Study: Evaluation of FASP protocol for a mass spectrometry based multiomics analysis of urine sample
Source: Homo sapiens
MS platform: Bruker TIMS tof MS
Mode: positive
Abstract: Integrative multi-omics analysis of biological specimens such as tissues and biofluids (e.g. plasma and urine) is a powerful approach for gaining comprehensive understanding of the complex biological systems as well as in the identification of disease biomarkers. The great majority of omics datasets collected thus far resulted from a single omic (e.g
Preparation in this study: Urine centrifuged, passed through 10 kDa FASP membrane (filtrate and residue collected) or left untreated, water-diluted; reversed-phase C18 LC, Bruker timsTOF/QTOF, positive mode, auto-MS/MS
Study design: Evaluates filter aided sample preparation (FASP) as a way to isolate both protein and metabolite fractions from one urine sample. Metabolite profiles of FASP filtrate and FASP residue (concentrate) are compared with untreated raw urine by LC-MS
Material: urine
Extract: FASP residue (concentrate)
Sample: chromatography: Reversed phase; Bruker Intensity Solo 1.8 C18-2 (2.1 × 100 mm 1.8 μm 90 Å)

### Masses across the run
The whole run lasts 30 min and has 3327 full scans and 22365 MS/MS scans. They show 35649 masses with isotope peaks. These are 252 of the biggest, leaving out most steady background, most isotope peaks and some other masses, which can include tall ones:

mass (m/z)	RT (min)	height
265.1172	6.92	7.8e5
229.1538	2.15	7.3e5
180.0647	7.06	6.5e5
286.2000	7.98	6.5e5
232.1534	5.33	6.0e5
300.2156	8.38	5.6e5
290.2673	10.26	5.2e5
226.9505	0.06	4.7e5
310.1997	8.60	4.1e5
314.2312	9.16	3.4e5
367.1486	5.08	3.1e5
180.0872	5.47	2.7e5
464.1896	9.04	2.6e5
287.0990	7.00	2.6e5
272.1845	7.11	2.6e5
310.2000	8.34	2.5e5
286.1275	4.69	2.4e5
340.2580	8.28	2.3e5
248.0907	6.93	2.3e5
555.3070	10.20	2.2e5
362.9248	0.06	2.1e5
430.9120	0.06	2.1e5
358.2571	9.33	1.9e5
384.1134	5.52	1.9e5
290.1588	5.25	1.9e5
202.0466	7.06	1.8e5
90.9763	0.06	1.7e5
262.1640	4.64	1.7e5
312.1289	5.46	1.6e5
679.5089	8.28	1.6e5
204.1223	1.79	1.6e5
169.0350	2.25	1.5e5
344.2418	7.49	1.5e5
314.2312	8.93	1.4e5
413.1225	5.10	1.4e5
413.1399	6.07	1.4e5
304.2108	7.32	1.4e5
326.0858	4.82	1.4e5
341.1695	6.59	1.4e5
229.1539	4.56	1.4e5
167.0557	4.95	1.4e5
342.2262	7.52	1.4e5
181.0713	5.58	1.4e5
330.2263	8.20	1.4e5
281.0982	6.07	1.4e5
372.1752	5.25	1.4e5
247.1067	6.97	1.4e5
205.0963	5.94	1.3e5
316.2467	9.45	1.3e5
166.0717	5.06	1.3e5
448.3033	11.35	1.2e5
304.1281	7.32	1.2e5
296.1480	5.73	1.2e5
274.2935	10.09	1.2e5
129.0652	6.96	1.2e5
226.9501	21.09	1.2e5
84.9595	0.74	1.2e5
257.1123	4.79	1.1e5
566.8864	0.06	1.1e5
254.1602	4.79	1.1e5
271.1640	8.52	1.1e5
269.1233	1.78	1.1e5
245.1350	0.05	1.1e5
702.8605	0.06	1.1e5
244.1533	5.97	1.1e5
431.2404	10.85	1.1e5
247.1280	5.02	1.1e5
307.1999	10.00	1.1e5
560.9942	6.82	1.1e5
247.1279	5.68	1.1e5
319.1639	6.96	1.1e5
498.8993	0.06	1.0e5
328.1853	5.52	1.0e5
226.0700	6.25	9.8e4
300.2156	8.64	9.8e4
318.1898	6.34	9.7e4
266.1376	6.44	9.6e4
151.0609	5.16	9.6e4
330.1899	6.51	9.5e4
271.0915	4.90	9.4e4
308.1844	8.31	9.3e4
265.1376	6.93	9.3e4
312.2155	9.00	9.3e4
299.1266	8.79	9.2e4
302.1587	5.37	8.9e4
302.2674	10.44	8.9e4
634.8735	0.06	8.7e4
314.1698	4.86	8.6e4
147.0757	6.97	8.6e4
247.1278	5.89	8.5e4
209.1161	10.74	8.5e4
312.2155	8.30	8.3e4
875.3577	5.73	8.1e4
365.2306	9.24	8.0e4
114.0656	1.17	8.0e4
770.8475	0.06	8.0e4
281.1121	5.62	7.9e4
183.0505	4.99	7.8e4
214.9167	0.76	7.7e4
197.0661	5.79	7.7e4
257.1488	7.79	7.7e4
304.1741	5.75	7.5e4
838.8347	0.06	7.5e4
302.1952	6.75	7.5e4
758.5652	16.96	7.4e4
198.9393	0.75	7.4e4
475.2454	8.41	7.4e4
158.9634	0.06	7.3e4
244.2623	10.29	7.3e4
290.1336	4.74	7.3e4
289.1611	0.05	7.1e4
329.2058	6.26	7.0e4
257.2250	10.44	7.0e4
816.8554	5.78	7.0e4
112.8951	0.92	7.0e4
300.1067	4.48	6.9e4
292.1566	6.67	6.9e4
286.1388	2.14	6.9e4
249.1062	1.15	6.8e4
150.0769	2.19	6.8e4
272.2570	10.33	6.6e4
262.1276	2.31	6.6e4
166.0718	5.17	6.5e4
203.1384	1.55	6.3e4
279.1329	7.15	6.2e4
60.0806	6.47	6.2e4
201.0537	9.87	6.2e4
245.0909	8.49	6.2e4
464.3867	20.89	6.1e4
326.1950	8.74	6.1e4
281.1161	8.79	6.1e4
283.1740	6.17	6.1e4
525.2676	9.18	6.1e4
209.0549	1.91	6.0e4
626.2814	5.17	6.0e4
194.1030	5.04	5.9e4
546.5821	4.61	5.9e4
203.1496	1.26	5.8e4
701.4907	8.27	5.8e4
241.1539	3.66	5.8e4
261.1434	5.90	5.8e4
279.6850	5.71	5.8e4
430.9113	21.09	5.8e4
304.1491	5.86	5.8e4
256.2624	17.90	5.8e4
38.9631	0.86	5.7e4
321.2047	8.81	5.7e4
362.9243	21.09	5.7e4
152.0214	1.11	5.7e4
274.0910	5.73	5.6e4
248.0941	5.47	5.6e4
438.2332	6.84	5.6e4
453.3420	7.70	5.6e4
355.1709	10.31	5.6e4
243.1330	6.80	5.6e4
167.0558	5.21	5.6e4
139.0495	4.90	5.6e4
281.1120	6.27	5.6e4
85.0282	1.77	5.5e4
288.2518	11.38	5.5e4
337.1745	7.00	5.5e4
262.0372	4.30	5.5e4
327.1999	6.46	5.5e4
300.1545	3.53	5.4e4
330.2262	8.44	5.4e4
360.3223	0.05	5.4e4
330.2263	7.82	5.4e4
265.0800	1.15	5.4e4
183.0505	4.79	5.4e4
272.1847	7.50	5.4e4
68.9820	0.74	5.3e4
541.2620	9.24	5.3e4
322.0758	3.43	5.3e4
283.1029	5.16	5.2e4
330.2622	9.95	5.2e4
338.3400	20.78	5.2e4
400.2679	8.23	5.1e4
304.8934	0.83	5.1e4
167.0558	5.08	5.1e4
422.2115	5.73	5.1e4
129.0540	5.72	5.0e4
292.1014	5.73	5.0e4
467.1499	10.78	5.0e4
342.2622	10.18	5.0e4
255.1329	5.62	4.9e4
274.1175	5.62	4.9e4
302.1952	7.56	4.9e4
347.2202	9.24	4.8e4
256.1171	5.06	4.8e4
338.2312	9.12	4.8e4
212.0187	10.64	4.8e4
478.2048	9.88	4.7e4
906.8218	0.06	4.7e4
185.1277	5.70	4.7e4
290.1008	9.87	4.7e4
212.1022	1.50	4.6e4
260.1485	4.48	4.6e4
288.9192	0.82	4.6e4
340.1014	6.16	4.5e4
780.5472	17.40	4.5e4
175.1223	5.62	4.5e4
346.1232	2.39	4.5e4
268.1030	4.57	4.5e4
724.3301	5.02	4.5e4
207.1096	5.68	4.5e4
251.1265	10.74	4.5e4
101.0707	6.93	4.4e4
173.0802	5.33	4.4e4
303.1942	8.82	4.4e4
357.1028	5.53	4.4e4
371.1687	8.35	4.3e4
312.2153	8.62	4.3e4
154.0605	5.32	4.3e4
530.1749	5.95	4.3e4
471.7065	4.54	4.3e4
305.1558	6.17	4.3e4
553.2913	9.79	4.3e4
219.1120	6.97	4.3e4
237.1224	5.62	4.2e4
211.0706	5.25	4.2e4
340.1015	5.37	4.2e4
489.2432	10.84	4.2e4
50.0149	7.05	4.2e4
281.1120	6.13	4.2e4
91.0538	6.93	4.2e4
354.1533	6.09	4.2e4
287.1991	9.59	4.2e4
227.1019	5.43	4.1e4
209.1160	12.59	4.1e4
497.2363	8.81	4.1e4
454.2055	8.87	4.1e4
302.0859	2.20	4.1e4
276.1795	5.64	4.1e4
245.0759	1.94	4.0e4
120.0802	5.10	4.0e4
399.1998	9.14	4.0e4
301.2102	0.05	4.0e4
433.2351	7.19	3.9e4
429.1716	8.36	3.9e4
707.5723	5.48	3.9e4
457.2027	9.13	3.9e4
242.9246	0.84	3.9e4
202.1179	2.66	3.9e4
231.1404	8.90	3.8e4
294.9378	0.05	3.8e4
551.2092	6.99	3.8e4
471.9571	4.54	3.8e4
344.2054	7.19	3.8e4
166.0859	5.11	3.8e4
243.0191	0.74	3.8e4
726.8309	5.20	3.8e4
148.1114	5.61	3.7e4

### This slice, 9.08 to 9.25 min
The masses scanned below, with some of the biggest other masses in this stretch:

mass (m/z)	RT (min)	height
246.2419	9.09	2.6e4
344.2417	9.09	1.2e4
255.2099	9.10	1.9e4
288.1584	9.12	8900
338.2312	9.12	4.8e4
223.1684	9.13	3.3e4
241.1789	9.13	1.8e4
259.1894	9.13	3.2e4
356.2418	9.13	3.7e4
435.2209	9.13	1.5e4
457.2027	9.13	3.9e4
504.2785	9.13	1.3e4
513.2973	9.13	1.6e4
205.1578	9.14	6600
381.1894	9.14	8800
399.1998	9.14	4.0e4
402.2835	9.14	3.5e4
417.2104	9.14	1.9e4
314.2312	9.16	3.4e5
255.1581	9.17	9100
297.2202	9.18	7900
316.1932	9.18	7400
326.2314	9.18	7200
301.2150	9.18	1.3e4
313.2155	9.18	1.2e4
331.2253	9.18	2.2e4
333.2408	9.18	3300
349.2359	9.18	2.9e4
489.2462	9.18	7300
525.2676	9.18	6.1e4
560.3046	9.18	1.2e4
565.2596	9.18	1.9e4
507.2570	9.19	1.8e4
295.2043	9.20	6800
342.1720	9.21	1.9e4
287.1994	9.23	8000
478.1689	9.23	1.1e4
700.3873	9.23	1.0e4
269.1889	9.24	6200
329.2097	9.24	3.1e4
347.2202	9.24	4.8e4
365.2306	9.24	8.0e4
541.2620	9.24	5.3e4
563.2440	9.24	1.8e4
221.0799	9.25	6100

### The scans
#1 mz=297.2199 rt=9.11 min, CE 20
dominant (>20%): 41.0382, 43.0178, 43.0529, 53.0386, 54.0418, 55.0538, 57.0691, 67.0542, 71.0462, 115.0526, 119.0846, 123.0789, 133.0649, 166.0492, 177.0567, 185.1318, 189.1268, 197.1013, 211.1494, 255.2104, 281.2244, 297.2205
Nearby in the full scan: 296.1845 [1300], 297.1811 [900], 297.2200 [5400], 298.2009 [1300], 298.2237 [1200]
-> Ion formula probably C21H29O+.
Peak assignments:
- 297.2205 precursor
- 255.2104 C19H27+ loss of C2H2O
- 189.1268 C13H17O+
- 185.1318 C14H17+
- 133.0649 C9H9O+
- 119.0846 C9H11+
- 67.0542 C5H7+
- 57.0691 C4H9+
- 55.0538 C4H7+
- 53.0386 C4H5+
- 43.0178 C2H3O+
- 41.0382 C3H5+

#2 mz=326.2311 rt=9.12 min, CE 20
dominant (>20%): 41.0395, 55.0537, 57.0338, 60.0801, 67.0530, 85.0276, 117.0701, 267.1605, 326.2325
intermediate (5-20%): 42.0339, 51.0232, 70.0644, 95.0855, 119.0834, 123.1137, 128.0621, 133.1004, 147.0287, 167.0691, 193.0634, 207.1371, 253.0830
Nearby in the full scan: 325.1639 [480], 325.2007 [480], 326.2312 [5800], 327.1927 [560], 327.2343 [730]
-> Ion formula probably C18H32NO4+. Likely class: Fatty Acyls.
Peak assignments:
- 326.2325 precursor
- 207.1371 C13H19O2+
- 167.0691 C9H11O3+
- 133.1004 C10H13+
- 128.0621 C10H8+•
- 117.0701 C9H9+
- 95.0855 C7H11+
- 85.0276 C4H5O2+
- 70.0644 C4H8N+
- 60.0801 C3H10N+
- 57.0338 C3H5O+
- 55.0537 C4H7+
- 51.0232 C4H3+
- 42.0339 C2H4N+

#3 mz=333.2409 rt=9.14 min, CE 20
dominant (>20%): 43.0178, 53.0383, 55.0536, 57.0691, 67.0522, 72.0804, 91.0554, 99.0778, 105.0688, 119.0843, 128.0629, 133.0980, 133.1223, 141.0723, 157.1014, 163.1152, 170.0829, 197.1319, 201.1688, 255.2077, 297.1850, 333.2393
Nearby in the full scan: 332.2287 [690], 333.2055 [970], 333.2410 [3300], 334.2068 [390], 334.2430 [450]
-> Low-mass fragments fit 133.1223 C7H17O2+, 72.0804 C4H10N+, 57.0691 C4H9+, 55.0536 C4H7+, 53.0383 C4H5+, 43.0178 C2H3O+.

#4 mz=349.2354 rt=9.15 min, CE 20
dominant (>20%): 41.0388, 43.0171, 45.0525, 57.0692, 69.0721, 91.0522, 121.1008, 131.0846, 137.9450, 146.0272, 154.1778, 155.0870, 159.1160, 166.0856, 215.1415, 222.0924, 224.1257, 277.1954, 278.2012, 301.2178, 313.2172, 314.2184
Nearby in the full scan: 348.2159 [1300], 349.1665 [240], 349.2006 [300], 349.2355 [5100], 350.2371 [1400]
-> Composition C21H33O4+; not identified further.

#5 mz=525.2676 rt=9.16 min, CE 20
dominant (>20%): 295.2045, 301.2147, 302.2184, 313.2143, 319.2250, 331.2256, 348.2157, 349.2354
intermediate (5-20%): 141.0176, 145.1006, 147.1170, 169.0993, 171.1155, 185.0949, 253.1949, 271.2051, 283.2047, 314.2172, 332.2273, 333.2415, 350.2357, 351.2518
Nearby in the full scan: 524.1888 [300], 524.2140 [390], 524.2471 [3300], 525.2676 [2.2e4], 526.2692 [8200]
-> C27H41O10+; most likely C27H40O10 as [M+H]+. No structure assigned. Likely class: Steroids and steroid derivatives.
Peak assignments:
- 351.2518 C21H35O4+
- 349.2354 C21H33O4+
- 333.2415 C21H33O3+
- 331.2256 C21H31O3+
- 319.2250 C20H31O3+
- 313.2143 C21H29O2+
- 301.2147 C20H29O2+
- 295.2045 C21H27O+
- 283.2047 C20H27O+
- 271.2051 C19H27O+
- 253.1949 C19H25+
- 185.0949 C13H13O+
- 171.1155 C13H15+
- 147.1170 C11H15+
- 145.1006 C11H13+
- 141.0176 C6H5O4+
Possible structures for C27H40O10 [M+H]+ (probability):
- CC12CC(=O)C3C(CCC4CC(O)CCC43C)C1CCC2C(=O)COC1OC(C(=O)O)C(O)C(O)C1O 0.08
- CC12CC(=O)C3C(CCC4CC(OC5OC(C(=O)O)C(O)C(O)C5O)CCC43C)C1CCC2C(=O)CO 0.07
- CC12CCC(=O)CC1CCC1C2CCC2(C)C1CCC2(O)C(=O)COC1OC(C(=O)O)C(O)C(O)C1O (in silico) 0.03
- none of these 0.82

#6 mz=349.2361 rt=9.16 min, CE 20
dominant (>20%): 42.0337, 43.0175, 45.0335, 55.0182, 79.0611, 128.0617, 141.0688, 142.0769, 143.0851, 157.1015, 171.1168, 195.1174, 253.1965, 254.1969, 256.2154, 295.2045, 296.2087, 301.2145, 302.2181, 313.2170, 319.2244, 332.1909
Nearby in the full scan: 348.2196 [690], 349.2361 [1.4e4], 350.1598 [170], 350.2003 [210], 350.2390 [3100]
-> Elutes with scan 5, whose fragments include this mass, so it may be a piece formed before the scan. Going by this scan only: Composition C21H33O4+; not identified further.

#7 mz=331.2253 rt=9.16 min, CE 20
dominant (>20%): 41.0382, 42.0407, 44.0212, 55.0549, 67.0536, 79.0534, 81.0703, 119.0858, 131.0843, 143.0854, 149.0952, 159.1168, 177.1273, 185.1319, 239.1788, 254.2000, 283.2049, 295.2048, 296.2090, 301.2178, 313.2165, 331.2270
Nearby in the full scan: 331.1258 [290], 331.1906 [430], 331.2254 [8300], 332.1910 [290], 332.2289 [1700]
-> C21H31O3+; most likely C21H30O3 as [M+H]+. No structure assigned.
Peak assignments:
- 331.2270 precursor
- 295.2048 C21H27O+ loss of 2 H2O
- 283.2049 C20H27O+ loss of CH4O2
- 239.1788 C18H23+ loss of C3H8O3
- 185.1319 C14H17+
- 177.1273 C12H17O+
- 159.1168 C12H15+
- 149.0952 C10H13O+
- 143.0854 C11H11+
- 131.0843 C10H11+
- 119.0858 C9H11+
- 81.0703 C6H9+
- 79.0534 C6H7+
- 67.0536 C5H7+
- 55.0549 C4H7+
- 41.0382 C3H5+
Possible structures for C21H30O3 [M+H]+ (probability):
- CC12CCC(O)CC1=CCC1C2CCC2(C)C1CCC21OCC1=O 0.08
- 21-hydroxyprogesterone64-85-7, CC12CCC(=O)C=C1CCC1C2CCC2(C)C(C(=O)CO)CCC12 0.07
- CC(=O)C12OC1CC1C3CCC4CC(=O)CCC4(C)C3CCC12C 0.06
- CC1(O)OCC23CC=C4C(CCC5CC(=O)CCC45C)C2CCC13 0.05
- Bezisterim, C#CC1(O)CCC2C3C(O)C=C4CC(O)CCC4(C)C3CCC21C 0.04
- none of these 0.70

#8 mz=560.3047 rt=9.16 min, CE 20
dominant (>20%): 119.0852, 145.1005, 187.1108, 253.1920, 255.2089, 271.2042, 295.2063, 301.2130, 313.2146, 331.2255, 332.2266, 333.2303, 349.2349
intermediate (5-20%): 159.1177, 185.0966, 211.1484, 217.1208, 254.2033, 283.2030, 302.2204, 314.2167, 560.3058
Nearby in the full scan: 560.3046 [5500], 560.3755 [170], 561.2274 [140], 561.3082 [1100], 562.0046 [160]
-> Ion formula probably C27H46NO11+. This ion alone may not settle the call.

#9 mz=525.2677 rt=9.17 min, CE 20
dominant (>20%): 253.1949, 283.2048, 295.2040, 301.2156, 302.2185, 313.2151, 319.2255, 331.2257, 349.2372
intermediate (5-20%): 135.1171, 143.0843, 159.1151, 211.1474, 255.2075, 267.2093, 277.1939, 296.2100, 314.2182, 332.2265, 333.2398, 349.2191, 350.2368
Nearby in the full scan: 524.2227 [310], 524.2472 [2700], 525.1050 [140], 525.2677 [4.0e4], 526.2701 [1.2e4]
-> Appears at about the same time as scan 8, and together they fit one molecule, C27H42O11, as [M+NH4]+ there and [M+H-H2O]+ here. So this ion is probably C27H41O10+.
Peak assignments:
- 349.2372 C21H33O4+
- 333.2398 C21H33O3+
- 331.2257 C21H31O3+
- 319.2255 C20H31O3+
- 313.2151 C21H29O2+
- 301.2156 C20H29O2+
- 295.2040 C21H27O+
- 283.2048 C20H27O+
- 277.1939 C21H25+
- 267.2093 C20H27+
- 253.1949 C19H25+
- 211.1474 C16H19+
- 143.0843 C11H11+
- 135.1171 C10H15+
Possible structures for C27H40O10 [M+H]+ (probability):
- CC12CC(=O)C3C(CCC4CC(O)CCC43C)C1CCC2C(=O)COC1OC(C(=O)O)C(O)C(O)C1O 0.08
- CC12CC(=O)C3C(CCC4CC(OC5OC(C(=O)O)C(O)C(O)C5O)CCC43C)C1CCC2C(=O)CO 0.07
- CC12CCC(=O)CC1CCC1C2CCC2(C)C1CCC2(O)C(=O)COC1OC(C(=O)O)C(O)C(O)C1O (in silico) 0.03
- none of these 0.82

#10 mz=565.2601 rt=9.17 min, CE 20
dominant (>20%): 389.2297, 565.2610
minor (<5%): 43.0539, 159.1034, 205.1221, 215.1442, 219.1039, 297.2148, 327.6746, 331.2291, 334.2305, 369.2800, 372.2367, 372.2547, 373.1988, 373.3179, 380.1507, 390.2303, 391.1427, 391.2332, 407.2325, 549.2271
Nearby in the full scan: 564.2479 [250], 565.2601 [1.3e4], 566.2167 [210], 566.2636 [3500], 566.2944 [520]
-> Comes out with scan 8, and together they fit one molecule, C27H42O11, as [M+NH4]+ there and [M+Na]+ here. That would make the ion C27H42NaO11+.

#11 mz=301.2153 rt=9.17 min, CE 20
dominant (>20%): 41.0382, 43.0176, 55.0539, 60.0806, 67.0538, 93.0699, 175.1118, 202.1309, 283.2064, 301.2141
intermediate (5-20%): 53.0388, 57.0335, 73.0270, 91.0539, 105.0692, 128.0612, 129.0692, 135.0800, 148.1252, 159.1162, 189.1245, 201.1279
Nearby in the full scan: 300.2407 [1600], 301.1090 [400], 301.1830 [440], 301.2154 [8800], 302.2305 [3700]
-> Comes out with scan 5, whose fragments include this mass, so it may be a piece broken off in the ion source. From this scan alone: Ion formula probably C20H29O2+.
Peak assignments:
- 301.2141 precursor
- 175.1118 C12H15O+
- 159.1162 C12H15+
- 135.0800 C9H11O+
- 129.0692 C10H9+
- 128.0612 C10H8+•
- 105.0692 C8H9+
- 93.0699 C7H9+
- 91.0539 C7H7+
- 67.0538 C5H7+
- 57.0335 C3H5O+
- 55.0539 C4H7+
- 53.0388 C4H5+
- 43.0176 C2H3O+
- 41.0382 C3H5+
Possible structures for C20H28O2 [M+H]+ (probability):
- Norgesterone, C=CC1(O)CCC2C3CCC4=C(CCC(=O)C4)C3CCC21C 0.23
- none of these 0.77

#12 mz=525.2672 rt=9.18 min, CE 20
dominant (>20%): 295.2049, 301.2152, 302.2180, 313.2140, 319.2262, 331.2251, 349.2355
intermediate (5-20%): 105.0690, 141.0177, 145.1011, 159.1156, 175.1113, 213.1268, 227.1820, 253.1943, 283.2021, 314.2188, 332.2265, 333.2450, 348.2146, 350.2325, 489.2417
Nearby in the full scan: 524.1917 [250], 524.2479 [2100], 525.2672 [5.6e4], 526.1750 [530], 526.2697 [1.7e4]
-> Comes out with scan 8, and together they fit one molecule, C27H42O11, as [M+NH4]+ there and [M+H-H2O]+ here. So this ion is probably C27H41O10+.
Peak assignments:
- 349.2355 C21H33O4+
- 331.2251 C21H31O3+
- 319.2262 C20H31O3+
- 313.2140 C21H29O2+
- 301.2152 C20H29O2+
- 295.2049 C21H27O+
- 253.1943 C19H25+
- 213.1268 C15H17O+
- 175.1113 C12H15O+
- 159.1156 C12H15+
- 145.1011 C11H13+
- 141.0177 C6H5O4+
- 105.0690 C8H9+
Possible structures for C27H40O10 [M+H]+ (probability):
- CC12CC(=O)C3C(CCC4CC(O)CCC43C)C1CCC2C(=O)COC1OC(C(=O)O)C(O)C(O)C1O 0.08
- CC12CC(=O)C3C(CCC4CC(OC5OC(C(=O)O)C(O)C(O)C5O)CCC43C)C1CCC2C(=O)CO 0.07
- CC12CCC(=O)CC1CCC1C2CCC2(C)C1CCC2(O)C(=O)COC1OC(C(=O)O)C(O)C(O)C1O (in silico) 0.03
- none of these 0.82

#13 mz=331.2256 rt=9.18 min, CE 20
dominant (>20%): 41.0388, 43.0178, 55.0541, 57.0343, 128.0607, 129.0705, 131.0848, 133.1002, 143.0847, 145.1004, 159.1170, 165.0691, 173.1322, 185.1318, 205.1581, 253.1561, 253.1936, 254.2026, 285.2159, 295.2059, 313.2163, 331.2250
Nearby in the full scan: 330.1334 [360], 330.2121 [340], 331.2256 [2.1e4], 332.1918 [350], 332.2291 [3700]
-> Composition C21H31O3+; not identified further.
Peak assignments:
- 331.2250 precursor
- 254.2026 C19H26+•
- 253.1936 C19H25+ loss of C2H6O3
- 205.1581 C14H21O+
- 185.1318 C14H17+
- 173.1322 C13H17+
- 165.0691 C13H9+
- 159.1170 C12H15+
- 145.1004 C11H13+
- 143.0847 C11H11+
- 133.1002 C10H13+
- 131.0848 C10H11+
- 128.0607 C10H8+•
- 55.0541 C4H7+
- 43.0178 C2H3O+
- 41.0388 C3H5+
Possible structures for C21H30O3 [M+H]+ (probability):
- 16,17-Epoxypregnenolone, CC(=O)C12OC1CC1C3CC=C4CC(O)CCC4(C)C3CCC12C 0.13
- hydroxyprogesterone, CC(=O)C1(O)CCC2C3CCC4=CC(=O)CCC4(C)C3CCC21C 0.08
- 21-hydroxyprogesterone64-85-7, CC12CCC(=O)C=C1CCC1C2CCC2(C)C(C(=O)CO)CCC12 0.06
- none of these 0.73

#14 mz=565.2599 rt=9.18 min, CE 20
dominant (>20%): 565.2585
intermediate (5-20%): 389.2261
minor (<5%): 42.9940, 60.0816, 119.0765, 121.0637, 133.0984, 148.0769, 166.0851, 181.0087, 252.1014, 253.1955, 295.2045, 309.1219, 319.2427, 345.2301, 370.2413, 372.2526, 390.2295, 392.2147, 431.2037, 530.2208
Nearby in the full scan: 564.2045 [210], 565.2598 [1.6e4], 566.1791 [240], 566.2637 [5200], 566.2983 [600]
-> Appears at about the same time as scan 8, and the two masses fit one molecule, C27H42O11, as [M+NH4]+ there and [M+Na]+ here. That would make the ion C27H42NaO11+.

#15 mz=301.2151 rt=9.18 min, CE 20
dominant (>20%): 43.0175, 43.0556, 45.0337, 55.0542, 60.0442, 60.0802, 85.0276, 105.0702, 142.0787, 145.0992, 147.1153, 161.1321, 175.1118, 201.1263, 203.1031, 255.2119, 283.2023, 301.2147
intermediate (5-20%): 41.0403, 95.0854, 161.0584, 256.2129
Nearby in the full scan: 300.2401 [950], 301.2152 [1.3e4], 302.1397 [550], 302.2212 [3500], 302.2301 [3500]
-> Appears at about the same time as scan 5, whose fragments include this mass, so it may be a piece formed before the scan. Going by this scan only: Ion formula probably C20H29O2+.

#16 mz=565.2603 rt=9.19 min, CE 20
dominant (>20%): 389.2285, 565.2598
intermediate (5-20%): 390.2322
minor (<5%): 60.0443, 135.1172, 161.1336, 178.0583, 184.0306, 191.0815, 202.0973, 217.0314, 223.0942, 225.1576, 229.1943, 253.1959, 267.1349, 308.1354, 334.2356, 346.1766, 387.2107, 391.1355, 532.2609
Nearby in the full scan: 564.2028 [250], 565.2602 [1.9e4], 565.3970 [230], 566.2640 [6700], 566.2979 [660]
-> Comes out with scan 8, and together they fit one molecule, C27H42O11, as [M+NH4]+ there and [M+Na]+ here. That would make the ion C27H42NaO11+.
Peak assignments:
- 565.2598 precursor
- 391.1355 C18H24NaO8+
- 389.2285 C21H34NaO5+
- 267.1349 C16H20NaO2+
- 229.1943 C17H25+
- 223.0942 C10H16NaO4+
- 217.0314 C6H10NaO7+
- 135.1172 C10H15+

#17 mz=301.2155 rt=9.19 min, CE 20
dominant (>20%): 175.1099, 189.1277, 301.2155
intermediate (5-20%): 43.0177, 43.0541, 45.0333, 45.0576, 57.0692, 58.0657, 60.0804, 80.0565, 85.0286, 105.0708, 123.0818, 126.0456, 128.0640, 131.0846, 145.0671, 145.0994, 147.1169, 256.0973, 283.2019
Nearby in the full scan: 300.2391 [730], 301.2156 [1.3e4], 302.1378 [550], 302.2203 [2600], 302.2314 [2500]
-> Appears at about the same time as scan 5, whose fragments include this mass, so it may be a piece formed before the scan. Without that clue: Ion formula probably C20H29O2+.

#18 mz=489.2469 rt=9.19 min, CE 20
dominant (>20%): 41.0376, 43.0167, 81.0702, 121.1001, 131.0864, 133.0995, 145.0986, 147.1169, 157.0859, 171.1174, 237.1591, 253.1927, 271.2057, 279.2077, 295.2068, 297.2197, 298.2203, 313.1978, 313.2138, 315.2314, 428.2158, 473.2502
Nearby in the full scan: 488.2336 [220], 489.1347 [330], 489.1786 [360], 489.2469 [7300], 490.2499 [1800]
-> Ion formula probably C27H37O8+.

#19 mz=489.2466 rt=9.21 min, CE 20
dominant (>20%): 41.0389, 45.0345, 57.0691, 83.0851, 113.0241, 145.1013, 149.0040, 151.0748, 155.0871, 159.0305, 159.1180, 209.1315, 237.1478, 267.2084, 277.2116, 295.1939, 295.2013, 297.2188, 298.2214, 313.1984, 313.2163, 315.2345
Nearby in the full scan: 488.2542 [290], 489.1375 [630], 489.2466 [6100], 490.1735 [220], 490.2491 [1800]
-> Ion formula probably C27H37O8+.

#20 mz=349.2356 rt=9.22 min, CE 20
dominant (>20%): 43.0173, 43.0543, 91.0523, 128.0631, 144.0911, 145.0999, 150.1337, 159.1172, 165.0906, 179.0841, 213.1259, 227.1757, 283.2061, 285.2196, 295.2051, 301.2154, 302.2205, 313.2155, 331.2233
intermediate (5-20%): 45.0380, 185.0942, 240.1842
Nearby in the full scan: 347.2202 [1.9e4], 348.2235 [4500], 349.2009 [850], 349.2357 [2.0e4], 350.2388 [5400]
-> Comes out with scan 5, whose fragments include this mass, so it may be a piece broken off in the ion source. From this scan alone: Composition C21H33O4+; not identified further.

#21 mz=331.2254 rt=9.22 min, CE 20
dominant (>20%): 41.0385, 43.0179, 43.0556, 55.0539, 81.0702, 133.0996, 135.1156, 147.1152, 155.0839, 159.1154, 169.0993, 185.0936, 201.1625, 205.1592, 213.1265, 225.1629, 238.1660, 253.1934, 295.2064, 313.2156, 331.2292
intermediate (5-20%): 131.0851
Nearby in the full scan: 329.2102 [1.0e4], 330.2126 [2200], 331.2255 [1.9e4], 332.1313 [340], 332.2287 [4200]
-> Composition C21H31O3+; not identified further.

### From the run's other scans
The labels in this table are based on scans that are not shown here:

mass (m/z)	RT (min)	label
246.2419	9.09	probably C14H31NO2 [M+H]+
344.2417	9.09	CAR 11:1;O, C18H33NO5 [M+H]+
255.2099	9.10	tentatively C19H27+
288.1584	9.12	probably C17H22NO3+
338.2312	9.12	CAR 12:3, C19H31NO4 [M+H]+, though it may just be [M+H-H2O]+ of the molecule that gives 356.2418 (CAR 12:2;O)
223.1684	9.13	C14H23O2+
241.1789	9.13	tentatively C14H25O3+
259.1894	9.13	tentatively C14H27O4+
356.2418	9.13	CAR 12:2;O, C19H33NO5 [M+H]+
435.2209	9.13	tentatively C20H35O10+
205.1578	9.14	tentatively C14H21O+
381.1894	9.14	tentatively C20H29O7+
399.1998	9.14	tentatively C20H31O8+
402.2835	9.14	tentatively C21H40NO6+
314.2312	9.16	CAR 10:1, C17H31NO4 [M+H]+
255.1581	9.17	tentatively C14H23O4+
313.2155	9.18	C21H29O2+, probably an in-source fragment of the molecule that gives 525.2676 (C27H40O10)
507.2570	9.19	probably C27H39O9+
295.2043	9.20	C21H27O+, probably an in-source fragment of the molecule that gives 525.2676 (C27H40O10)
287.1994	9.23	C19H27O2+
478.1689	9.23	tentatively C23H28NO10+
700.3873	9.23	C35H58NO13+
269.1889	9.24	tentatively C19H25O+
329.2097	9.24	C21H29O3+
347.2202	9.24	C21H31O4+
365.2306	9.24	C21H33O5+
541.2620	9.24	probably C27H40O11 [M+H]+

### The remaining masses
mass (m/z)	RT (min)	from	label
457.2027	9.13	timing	probably [M+Na]+ of the molecule that gives 435.2209 (tentatively C20H34O10)
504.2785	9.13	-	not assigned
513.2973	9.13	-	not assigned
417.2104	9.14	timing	probably [M+H-H2O]+ of the molecule that gives 435.2209 (tentatively C20H34O10)
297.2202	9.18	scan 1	tentatively C21H29O+
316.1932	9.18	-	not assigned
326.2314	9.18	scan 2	tentatively C18H32NO4+
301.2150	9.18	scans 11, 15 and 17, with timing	C20H29O2+, probably an in-source fragment of the molecule that gives 525.2676 (C27H40O10)
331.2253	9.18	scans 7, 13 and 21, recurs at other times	probably C21H30O3 [M+H]+ (perhaps background, or a peak's tail)
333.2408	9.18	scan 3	not assigned
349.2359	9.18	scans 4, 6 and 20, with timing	C21H33O4+, probably an in-source fragment of the molecule that gives 525.2676 (C27H40O10)
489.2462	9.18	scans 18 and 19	tentatively C27H37O8+
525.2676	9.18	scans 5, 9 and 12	probably C27H40O10 [M+H]+
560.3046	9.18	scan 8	tentatively C27H46NO11+, which with 565.2596 fits [M+NH4]+ of C27H42O11
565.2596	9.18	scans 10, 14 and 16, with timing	probably [M+Na]+ of the molecule that gives 560.3046 (tentatively C27H42O11)
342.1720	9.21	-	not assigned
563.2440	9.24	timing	probably [M+Na]+ of the molecule that gives 541.2620 (C27H40O11)
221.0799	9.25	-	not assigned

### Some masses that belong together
- At 9.13 min, 3 masses probably come from one molecule, C20H34O10: 435.2209 [M+H]+, 457.2027 [M+Na]+ and 417.2104 [M+H-H2O]+.
- At 9.18 min, 5 masses probably come from one molecule, C27H40O10: 525.2676 [M+H]+, 295.2043 fragment, 301.2150 fragment, 313.2155 fragment and 349.2359 fragment.
- At 9.18 min, 2 masses probably come from one molecule, C27H42O11: 560.3046 [M+NH4]+ and 565.2596 [M+Na]+.
- At 9.24 min, 2 masses probably come from one molecule, C27H40O11: 541.2620 [M+H]+ and 563.2440 [M+Na]+.